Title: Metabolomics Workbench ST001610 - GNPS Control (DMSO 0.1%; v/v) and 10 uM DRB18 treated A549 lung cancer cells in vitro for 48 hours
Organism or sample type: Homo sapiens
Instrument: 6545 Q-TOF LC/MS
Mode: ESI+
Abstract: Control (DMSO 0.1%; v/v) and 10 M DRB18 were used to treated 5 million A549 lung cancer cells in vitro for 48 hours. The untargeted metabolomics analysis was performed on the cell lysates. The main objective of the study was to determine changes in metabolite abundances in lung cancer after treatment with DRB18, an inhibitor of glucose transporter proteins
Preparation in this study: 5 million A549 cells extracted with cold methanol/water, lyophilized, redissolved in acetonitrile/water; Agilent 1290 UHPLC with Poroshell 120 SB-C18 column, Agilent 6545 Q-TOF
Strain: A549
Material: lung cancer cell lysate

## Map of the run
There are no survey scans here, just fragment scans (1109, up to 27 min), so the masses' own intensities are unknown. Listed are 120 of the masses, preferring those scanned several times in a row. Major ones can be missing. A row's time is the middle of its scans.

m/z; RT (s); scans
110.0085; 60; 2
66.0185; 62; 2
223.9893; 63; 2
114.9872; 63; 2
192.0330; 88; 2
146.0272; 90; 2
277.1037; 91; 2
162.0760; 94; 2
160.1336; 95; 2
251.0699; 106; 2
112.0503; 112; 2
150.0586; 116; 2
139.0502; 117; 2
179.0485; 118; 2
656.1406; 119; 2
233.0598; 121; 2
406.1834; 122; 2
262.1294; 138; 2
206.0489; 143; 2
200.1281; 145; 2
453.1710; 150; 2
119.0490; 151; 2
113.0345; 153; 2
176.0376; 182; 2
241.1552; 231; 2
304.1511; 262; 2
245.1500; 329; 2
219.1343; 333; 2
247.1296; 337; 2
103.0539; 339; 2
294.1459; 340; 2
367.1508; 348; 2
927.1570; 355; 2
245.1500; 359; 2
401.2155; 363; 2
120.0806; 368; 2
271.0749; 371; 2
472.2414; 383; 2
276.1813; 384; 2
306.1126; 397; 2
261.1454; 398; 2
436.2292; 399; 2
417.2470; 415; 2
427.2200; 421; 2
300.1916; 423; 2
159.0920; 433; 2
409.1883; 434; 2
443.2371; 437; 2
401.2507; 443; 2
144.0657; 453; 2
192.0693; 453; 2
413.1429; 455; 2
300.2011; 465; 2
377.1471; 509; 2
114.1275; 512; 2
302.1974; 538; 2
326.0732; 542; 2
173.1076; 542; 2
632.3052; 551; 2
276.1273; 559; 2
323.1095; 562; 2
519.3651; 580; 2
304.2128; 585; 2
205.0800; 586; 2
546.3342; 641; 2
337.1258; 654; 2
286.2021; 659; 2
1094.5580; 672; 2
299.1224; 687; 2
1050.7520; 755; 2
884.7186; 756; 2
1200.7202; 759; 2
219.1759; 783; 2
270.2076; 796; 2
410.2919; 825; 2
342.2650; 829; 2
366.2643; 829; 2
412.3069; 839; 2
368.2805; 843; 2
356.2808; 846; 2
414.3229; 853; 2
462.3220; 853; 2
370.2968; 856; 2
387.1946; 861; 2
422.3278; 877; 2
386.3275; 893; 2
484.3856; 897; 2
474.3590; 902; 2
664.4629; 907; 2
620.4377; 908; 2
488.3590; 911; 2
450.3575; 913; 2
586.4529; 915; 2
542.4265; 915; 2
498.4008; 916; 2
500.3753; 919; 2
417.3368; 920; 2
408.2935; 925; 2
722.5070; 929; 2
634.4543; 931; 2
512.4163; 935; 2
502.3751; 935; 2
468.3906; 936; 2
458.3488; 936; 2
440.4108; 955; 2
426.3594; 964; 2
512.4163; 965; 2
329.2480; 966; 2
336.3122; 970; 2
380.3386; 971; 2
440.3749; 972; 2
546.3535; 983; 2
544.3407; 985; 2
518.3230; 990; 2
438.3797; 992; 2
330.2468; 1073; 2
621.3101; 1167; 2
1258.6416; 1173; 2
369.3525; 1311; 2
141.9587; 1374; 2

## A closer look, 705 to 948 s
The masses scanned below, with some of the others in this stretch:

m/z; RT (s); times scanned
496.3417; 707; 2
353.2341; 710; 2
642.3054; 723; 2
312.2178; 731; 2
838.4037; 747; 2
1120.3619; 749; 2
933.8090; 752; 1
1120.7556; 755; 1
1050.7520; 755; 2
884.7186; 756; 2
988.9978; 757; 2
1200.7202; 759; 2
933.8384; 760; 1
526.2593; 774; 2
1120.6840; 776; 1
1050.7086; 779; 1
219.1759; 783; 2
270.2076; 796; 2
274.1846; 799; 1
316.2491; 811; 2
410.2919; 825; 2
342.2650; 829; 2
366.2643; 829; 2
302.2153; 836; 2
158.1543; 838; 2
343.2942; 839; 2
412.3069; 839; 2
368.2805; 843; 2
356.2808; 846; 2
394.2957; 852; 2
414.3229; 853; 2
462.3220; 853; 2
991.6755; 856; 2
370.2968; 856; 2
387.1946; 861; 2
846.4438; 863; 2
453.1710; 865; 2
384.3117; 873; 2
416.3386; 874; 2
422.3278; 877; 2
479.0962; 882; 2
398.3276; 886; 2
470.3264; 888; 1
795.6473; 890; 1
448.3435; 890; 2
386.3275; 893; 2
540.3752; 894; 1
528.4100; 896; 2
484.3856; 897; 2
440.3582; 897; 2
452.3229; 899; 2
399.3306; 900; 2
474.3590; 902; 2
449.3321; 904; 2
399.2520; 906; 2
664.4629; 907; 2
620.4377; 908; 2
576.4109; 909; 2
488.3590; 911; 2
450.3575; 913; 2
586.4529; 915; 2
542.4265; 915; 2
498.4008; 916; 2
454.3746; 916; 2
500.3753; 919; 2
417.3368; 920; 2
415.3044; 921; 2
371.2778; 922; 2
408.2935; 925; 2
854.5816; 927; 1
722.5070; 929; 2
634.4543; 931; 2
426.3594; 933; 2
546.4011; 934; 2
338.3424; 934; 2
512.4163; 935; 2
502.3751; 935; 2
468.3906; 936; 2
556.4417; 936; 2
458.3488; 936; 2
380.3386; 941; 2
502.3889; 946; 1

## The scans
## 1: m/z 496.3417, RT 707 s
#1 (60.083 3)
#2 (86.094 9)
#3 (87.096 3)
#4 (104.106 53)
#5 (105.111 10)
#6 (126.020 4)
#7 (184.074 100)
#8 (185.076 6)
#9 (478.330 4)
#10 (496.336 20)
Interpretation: Level 3: LPC 16:0 | C24H50NO7P | [M+H]+.

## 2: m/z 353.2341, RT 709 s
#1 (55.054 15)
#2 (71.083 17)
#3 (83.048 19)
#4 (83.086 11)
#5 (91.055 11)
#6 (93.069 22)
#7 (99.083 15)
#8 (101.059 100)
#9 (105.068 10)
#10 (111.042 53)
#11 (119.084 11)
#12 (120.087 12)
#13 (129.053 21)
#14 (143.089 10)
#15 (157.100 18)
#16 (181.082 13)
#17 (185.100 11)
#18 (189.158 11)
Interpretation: Likely formula C20H32O5 ([M+H]+, ion C20H33O5+). This scan alone may not settle the call.
Chance of each structure:
- PGI2, CCCCCC(O)C=CC1C(O)CC2OC(=CCCCC(=O)O)CC21 as [M+H]+, p=0.27
- 6,15-diketo-13,14-dihydroprostaglandinf1alpha, CCCCCC(=O)CCC1C(O)CC(O)C1CC(=O)CCCCC(=O)O as [M+H-H2O]+, p=0.14
- something else, p=0.59

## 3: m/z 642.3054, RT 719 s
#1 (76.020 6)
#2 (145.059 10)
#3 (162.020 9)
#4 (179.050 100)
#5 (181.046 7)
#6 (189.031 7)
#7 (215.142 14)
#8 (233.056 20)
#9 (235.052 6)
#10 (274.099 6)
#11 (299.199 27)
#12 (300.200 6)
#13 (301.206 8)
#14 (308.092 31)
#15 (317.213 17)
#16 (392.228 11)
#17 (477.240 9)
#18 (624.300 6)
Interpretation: Likely formula C30H47N3O10S ([M+H]+, ion C30H48N3O10S+).
Chance of each structure for C30H47N3O10S [M+H]+:
- prostaglandin J2-S-(S)-glutathione, CCCCCC(O)C=CC1C(=O)CC(SCC(NC(=O)CCC(N)C(=O)O)C(=O)NCC(=O)O)C1CC=CCCCC(=O)O, p=0.28
- prostaglandin A2-S-(R)-glutathione, CCCCCC(O)C=CC1C(SCC(NC(=O)CCC(N)C(=O)O)C(=O)NCC(=O)O)CC(=O)C1CC=CCCCC(=O)O, p=0.18
- something else, p=0.54

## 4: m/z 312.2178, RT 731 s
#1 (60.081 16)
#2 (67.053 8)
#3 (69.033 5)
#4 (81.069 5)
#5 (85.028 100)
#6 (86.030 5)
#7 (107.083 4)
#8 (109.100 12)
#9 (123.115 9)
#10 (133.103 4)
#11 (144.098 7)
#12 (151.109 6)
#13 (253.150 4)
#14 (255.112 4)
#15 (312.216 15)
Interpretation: Fragments: 109.100 C8H13+, 85.028 C4H5O2+, 67.053 C5H7+, 60.081 C3H10N+. Probably CAR 10:2, C17H29NO4, as [M+H]+.

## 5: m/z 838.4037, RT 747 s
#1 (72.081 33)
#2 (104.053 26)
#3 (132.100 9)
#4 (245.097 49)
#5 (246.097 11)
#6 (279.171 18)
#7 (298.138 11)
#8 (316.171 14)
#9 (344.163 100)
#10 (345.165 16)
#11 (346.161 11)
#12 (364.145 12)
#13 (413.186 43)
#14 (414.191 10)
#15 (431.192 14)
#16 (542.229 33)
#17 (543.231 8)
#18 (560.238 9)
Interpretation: Fragment formulas: 279.171 C15H23N2O3+, 104.053 C4H10NS+, 72.081 C4H10N+. Tentative composition C38H60N7O12S+.

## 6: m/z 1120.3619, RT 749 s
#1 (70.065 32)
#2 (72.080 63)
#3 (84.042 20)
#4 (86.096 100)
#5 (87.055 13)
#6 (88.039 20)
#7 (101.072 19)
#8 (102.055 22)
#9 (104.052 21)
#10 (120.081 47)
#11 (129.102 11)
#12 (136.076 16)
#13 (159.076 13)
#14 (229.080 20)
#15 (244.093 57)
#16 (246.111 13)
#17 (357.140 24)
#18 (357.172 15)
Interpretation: Fragments with one fitting formula: 120.081 C8H10N+, 102.055 C4H8NO2+, 86.096 C5H12N+, 72.080 C4H10N+, 70.065 C4H8N+.

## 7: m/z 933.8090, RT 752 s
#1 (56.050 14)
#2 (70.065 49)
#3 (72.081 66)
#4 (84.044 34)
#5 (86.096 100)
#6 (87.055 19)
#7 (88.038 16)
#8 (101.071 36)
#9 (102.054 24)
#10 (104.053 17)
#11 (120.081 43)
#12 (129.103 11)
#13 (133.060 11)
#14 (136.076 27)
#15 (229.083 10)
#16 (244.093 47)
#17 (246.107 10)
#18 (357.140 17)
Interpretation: Fragments with one fitting formula: 120.081 C8H10N+, 101.071 C4H9N2O+, 86.096 C5H12N+, 72.081 C4H10N+, 70.065 C4H8N+.

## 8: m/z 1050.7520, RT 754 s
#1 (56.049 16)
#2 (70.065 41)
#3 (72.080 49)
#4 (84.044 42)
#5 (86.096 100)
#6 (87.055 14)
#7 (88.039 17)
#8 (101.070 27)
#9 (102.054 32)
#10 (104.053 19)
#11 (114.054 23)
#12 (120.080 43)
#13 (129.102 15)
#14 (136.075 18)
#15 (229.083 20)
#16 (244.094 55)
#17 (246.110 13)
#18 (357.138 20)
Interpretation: Fragments with one fitting formula: 120.080 C8H10N+, 86.096 C5H12N+, 84.044 C4H6NO+, 72.080 C4H10N+, 70.065 C4H8N+.

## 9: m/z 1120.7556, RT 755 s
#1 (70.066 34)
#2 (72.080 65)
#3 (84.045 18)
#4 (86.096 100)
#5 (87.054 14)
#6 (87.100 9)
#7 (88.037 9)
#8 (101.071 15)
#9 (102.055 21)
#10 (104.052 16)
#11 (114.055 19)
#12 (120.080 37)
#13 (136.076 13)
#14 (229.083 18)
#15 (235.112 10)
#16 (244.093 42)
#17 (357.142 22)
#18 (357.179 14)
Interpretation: Fragments with one fitting formula: 120.080 C8H10N+, 102.055 C4H8NO2+, 86.096 C5H12N+, 72.080 C4H10N+, 70.066 C4H8N+.

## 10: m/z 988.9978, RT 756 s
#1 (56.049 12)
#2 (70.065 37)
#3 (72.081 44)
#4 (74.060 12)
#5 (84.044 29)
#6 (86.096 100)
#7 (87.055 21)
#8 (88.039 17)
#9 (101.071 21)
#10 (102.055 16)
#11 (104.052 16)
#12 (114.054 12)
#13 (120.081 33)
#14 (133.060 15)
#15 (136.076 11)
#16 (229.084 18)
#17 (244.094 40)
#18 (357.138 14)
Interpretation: Fragments with one fitting formula: 120.081 C8H10N+, 86.096 C5H12N+, 84.044 C4H6NO+, 72.081 C4H10N+, 70.065 C4H8N+.

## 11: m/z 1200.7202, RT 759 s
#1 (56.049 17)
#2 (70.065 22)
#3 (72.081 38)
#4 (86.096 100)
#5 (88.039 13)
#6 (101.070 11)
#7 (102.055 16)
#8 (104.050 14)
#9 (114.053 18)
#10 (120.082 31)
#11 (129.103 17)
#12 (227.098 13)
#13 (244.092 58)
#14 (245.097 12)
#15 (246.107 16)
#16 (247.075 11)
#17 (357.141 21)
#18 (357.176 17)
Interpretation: Fragments with one fitting formula: 102.055 C4H8NO2+, 86.096 C5H12N+, 72.081 C4H10N+, 70.065 C4H8N+, 56.049 C3H6N+.

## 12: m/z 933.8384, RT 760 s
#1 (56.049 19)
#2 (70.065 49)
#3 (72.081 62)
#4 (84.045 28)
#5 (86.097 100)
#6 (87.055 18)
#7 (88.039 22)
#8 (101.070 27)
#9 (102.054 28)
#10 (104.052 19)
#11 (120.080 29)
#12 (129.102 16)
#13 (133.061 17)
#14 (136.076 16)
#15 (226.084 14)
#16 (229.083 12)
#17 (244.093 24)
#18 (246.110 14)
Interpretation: Fragments with one fitting formula: 120.080 C8H10N+, 86.097 C5H12N+, 84.045 C4H6NO+, 72.081 C4H10N+, 70.065 C4H8N+.

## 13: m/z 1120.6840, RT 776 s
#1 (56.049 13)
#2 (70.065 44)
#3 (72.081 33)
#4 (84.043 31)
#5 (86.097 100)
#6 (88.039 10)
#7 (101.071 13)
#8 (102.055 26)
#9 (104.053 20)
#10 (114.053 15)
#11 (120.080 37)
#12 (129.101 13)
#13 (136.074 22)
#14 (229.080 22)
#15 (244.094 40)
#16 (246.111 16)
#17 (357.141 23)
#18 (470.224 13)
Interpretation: Fragments with one fitting formula: 120.080 C8H10N+, 102.055 C4H8NO2+, 86.097 C5H12N+, 72.081 C4H10N+, 70.065 C4H8N+.

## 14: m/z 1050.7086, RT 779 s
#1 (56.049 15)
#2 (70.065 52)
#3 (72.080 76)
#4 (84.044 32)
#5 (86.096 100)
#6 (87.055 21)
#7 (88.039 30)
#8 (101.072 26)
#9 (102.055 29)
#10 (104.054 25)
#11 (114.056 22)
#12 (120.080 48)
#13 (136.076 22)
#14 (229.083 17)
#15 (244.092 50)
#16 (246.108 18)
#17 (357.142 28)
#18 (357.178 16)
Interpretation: [M+H]+ of C54H95N7O13; a weak lead is CCCCCCCCCCCCCC1CC(=O)NC(CCC(=O)O)C(=O)NC(CC(C)C)C(=O)NC(CC(C)C)C(=O)NC(CC(C)C)C(=O)NC(CC(=O)O)C(=O)NC(CC(C)C)C(=O)NC(C(C)C)C(=O)O1 or something close to it.

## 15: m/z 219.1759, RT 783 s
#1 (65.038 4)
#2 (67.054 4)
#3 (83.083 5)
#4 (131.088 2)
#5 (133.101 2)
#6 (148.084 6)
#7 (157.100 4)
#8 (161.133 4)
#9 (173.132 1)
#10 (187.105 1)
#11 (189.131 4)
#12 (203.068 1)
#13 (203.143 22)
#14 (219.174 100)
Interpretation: Assigned product ions: 203.143 C14H19O+, 173.132 C13H17+, 161.133 C12H17+, 133.101 C10H13+, 67.054 C5H7+, 65.038 C5H5+. Tentative composition C15H23O+.

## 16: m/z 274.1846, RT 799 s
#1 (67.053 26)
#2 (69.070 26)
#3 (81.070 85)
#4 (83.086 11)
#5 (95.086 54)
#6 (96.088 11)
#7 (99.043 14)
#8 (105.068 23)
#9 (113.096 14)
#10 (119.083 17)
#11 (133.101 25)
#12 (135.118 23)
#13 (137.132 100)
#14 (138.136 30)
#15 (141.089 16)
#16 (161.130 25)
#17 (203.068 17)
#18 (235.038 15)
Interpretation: Peaks explained: 137.132 C10H17+, 81.070 C6H9+. Tentative composition C14H28NO2S+.

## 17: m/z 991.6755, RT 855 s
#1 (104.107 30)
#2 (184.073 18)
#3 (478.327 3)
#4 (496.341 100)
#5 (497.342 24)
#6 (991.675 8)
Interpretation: The ion is C48H101N2O14P2+.

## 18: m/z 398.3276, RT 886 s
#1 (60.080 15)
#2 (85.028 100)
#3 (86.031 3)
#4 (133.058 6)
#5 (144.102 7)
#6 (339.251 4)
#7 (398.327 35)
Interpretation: Fragment formulas: 85.028 C4H5O2+, 60.080 C3H10N+. CAR 16:1, C23H43NO4, [M+H]+; acylcarnitine by its class-specific fragments.

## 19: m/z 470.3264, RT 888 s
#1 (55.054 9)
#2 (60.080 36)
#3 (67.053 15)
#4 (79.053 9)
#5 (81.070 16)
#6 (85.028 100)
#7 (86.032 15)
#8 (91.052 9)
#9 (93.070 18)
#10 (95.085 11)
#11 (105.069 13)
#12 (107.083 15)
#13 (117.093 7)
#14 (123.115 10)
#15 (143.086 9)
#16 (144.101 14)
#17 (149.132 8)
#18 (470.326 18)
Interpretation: A weak lead: CAR 22:7, C29H43NO4, [M+H]+.

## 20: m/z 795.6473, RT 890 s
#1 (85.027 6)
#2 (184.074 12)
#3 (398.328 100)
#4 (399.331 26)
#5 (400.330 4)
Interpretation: Comes out with scan 18, and the two masses fit one molecule, C23H43NO4, as [M+H]+ there and [2M+H]+ here. Probably CAR 16:1, C23H43NO4, as [2M+H]+. Another ion of the same compound would help confirm this.

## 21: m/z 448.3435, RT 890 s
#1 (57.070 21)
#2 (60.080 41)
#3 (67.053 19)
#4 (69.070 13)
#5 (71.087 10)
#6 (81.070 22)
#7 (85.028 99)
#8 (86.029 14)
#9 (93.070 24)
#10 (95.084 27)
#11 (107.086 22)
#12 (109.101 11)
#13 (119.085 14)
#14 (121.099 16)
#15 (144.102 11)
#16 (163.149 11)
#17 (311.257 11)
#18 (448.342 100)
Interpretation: [M+H]+ of C27H45NO4. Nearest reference: CAR 20:4; the fit is partial.

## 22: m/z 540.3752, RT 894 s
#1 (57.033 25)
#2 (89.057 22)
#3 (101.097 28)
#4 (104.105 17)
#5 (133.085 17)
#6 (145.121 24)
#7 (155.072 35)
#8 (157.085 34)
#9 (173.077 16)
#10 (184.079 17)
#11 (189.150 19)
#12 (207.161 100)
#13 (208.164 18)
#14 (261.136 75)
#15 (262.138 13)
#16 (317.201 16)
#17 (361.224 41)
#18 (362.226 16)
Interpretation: Tentative composition C26H54NO10+. The call may need more than this one scan.

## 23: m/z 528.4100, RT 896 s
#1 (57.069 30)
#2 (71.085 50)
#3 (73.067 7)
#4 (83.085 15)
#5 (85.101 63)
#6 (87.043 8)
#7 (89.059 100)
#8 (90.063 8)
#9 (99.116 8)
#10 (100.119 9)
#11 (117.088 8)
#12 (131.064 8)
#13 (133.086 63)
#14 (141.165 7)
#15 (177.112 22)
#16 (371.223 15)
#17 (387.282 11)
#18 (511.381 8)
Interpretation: Fragments: 133.086 C6H13O3+, 89.059 C4H9O2+, 85.101 C6H13+, 71.085 C5H11+. [M+NH4]+ of C26H54O9; a weak lead is CCCCCCCCCCOCCOCCOCCOCCOCCOCCOCCOCCO or something close to it. Likely class: Organooxygen compounds.

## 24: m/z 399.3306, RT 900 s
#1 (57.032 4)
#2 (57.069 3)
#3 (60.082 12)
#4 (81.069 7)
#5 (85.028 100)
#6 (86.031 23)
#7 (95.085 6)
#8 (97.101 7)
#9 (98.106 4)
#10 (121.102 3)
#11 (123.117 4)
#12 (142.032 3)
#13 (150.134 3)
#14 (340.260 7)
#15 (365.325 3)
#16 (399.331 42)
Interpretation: Tentative composition C23H44NO4+. The selected precursor is its M+1 isotope peak.

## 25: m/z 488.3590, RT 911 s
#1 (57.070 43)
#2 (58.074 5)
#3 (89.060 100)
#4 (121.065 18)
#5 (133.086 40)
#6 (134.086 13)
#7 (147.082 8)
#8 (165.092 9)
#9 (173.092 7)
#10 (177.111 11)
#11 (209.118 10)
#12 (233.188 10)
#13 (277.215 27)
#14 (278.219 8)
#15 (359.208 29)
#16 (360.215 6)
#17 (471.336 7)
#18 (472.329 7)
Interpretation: [M+NH4]+ of C26H46O7, probably CC(C)(C)CC(C)(C)c1ccc(OCCOCCOCCOCCOCCOCCO)cc1.
Chance of each structure for C26H46O7 [M+NH4]+:
- CC(C)(C)CC(C)(C)c1ccc(OCCOCCOCCOCCOCCOCCO)cc1, p=0.75
- something else, p=0.25

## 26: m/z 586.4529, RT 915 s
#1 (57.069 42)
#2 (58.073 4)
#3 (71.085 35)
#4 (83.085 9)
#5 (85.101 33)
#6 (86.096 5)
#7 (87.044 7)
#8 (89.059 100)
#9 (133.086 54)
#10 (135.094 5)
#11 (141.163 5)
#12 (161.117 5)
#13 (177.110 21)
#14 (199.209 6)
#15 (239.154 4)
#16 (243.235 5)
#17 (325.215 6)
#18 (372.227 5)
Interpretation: Peaks explained: 133.086 C6H13O3+, 89.059 C4H9O2+, 85.101 C6H13+, 83.085 C6H11+, 71.085 C5H11+, 57.069 C4H9+. [M+NH4]+ of C29H60O10; a weak lead is CCCCCCCCCCCOCCOCCOCCOCCOCCOCCOCCOCCOCCO or something close to it.

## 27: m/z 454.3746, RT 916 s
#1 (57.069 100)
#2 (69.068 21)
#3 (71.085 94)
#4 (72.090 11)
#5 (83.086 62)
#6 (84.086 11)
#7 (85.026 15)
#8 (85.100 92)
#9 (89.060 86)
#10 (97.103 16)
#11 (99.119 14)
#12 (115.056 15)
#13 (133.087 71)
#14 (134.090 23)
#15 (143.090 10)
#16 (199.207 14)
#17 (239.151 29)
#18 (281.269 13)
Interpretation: Fragments with one fitting formula: 89.060 C4H9O2+, 83.086 C6H11+, 71.085 C5H11+, 57.069 C4H9+.

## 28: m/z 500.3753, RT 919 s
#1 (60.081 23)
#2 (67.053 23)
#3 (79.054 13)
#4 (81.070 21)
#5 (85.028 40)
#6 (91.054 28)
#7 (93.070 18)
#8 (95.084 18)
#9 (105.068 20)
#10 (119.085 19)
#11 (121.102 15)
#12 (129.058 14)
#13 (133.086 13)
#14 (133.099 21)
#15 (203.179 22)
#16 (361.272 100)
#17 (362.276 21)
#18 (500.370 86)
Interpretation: Fragments: 361.272 C23H37O3+, 91.054 C7H7+, 85.028 C4H5O2+. A weak lead: CAR 24:6, C31H50NO4, [M]+.

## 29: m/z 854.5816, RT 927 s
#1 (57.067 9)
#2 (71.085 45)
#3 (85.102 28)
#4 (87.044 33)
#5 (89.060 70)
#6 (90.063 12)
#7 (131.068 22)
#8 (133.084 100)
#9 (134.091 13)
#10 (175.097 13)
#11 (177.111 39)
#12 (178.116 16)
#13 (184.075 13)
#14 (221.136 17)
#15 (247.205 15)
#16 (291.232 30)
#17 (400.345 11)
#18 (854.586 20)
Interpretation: The ion is C43H84NO15+.

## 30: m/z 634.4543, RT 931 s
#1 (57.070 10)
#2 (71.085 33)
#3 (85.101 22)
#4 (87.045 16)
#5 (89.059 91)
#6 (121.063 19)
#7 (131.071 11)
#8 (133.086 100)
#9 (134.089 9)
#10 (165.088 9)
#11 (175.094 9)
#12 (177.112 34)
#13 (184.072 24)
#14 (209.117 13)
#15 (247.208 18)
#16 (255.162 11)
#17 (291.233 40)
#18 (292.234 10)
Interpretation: Tentatively Nonoxynol-9, CCCCCCCCCc1ccc(OCCOCCOCCOCCOCCOCCOCCOCCOCCO)cc1 (C33H60O10, [M+NH4]+).
Chance of each structure for C33H60O10 [M+NH4]+:
- Nonoxynol-9, CCCCCCCCCc1ccc(OCCOCCOCCOCCOCCOCCOCCOCCOCCO)cc1, p=0.53
- CCCCCCC(C)(C)c1ccc(OCCOCCOCCOCCOCCOCCOCCOCCOCCO)cc1, p=0.08
- CCC(C)CC(C)(CC)c1ccc(OCCOCCOCCOCCOCCOCCOCCOCCOCCO)cc1, p=0.06
- CCC(C)CCC(CC)c1ccc(OCCOCCOCCOCCOCCOCCOCCOCCOCCO)cc1, p=0.06
- something else, p=0.27

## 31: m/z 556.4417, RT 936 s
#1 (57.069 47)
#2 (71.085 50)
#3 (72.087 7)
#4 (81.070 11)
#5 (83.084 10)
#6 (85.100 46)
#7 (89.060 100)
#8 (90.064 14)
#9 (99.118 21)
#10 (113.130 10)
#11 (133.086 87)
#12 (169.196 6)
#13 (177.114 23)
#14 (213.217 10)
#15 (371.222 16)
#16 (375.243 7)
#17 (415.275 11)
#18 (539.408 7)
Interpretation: The ion is C28H62NO9+. This scan alone may not settle the call.

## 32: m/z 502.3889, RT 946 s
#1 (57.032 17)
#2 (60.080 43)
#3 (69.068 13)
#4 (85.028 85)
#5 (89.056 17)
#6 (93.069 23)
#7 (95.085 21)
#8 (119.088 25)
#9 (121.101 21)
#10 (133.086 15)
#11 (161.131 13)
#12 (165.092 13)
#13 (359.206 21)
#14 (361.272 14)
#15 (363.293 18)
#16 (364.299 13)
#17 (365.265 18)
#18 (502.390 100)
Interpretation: Fragment formulas: 361.272 C23H37O3+, 121.101 C9H13+, 95.085 C7H11+, 93.069 C7H9+, 85.028 C4H5O2+, 60.080 C3H10N+. Tentative composition C31H52NO4+.

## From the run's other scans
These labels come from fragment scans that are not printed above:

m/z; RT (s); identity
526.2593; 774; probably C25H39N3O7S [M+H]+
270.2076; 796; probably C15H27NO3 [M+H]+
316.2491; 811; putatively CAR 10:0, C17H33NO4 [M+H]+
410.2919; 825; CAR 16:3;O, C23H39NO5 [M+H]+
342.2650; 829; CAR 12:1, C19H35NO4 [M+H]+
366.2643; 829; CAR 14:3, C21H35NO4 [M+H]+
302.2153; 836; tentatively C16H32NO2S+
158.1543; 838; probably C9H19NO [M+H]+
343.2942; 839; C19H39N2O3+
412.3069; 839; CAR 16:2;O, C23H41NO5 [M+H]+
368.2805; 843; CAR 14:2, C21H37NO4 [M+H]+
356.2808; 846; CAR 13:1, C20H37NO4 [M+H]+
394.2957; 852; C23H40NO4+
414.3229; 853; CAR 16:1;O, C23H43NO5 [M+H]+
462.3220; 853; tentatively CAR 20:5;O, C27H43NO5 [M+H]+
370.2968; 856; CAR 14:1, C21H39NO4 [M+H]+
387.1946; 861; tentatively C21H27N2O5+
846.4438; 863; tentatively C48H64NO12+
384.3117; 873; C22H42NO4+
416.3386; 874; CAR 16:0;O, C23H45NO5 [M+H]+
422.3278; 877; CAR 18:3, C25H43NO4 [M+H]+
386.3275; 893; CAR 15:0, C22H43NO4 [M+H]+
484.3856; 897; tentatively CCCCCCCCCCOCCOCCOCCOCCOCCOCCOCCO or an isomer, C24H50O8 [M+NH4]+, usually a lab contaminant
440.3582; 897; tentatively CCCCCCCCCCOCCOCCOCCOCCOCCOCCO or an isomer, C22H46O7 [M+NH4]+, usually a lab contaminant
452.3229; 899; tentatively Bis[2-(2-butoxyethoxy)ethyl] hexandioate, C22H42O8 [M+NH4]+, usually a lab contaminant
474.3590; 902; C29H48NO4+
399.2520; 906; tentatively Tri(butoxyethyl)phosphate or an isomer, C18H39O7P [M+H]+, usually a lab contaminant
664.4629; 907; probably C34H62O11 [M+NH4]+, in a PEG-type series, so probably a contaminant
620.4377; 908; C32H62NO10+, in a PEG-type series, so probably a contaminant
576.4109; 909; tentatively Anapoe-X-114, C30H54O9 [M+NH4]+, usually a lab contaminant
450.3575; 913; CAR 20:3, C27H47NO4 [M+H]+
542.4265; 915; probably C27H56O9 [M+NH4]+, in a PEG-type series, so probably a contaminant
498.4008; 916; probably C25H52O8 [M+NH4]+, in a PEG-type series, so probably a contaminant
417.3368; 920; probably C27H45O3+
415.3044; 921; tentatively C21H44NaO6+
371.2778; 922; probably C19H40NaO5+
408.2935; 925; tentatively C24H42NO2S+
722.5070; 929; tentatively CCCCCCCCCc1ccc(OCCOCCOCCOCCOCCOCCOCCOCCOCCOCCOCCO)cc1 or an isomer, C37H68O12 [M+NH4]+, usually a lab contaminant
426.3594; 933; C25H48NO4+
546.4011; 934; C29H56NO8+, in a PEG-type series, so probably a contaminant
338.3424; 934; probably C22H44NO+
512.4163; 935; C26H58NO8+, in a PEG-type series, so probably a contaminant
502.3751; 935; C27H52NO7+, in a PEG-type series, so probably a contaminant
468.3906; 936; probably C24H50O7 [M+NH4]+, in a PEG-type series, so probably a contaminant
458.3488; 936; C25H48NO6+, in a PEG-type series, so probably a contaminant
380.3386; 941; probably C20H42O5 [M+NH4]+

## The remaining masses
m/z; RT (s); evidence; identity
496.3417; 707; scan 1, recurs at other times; LPC 16:0, C24H50NO7P [M+H]+ (perhaps background, or a peak's tail)
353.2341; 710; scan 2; probably C20H32O5 [M+H]+
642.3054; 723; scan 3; probably C30H47N3O10S [M+H]+
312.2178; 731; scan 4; likely CAR 10:2, C17H29NO4 [M+H]+
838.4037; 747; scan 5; tentatively C38H60N7O12S+
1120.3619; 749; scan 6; not assigned
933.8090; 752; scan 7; not assigned
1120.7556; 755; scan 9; not assigned
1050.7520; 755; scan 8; not assigned
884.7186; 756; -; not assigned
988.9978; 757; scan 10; not assigned
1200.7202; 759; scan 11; not assigned
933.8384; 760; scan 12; not assigned
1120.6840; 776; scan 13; not assigned
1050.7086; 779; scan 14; tentatively CCCCCCCCCCCCCC1CC(=O)NC(CCC(=O)O)C(=O)NC(CC(C)C)C(=O)NC(CC(C)C)C(=O)NC(CC(C)C)C(=O)NC(CC(=O)O)C(=O)NC(CC(C)C)C(=O)NC(C(C)C)C(=O)O1 or an isomer, C54H95N7O13 [M+H]+
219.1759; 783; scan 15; tentatively C15H23O+
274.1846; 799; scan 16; tentatively C14H28NO2S+
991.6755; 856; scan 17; C48H101N2O14P2+
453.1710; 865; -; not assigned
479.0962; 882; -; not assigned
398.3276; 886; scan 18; CAR 16:1, C23H43NO4 [M+H]+
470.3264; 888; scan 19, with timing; tentatively CAR 22:7, C29H43NO4 [M+H]+, though it may just be [M+Na]+ of the molecule that gives 448.3435 (tentatively CAR 20:4 or an isomer)
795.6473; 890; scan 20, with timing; probably [2M+H]+ of the molecule that gives 398.3276 (CAR 16:1)
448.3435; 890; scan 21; tentatively CAR 20:4 or an isomer, C27H45NO4 [M+H]+
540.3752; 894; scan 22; tentatively C26H54NO10+
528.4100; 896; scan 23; tentatively CCCCCCCCCCOCCOCCOCCOCCOCCOCCOCCOCCO or an isomer, C26H54O9 [M+NH4]+, usually a lab contaminant
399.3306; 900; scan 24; perhaps an isotope peak of C23H44NO4+
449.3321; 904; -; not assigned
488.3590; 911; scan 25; likely CC(C)(C)CC(C)(C)c1ccc(OCCOCCOCCOCCOCCOCCO)cc1, C26H46O7 [M+NH4]+, usually a lab contaminant
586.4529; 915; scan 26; tentatively CCCCCCCCCCCOCCOCCOCCOCCOCCOCCOCCOCCOCCO or an isomer, C29H60O10 [M+NH4]+, usually a lab contaminant
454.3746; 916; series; likely an ethoxylated polymer, one of a series 44.026 Da apart in neutral mass
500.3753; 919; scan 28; tentatively CAR 24:6, C31H50NO4 [M]+
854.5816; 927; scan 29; C43H84NO15+, in a PEG-type series, so probably a contaminant
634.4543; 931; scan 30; tentatively Nonoxynol-9, C33H60O10 [M+NH4]+, usually a lab contaminant
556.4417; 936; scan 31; probably C28H62NO9+, in a PEG-type series, so probably a contaminant
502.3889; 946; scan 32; tentatively C31H52NO4+

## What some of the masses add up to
- At 886 s, 2 masses probably come from one molecule, CAR 16:1 (C23H43NO4): 398.3276 [M+H]+ and 795.6473 [2M+H]+.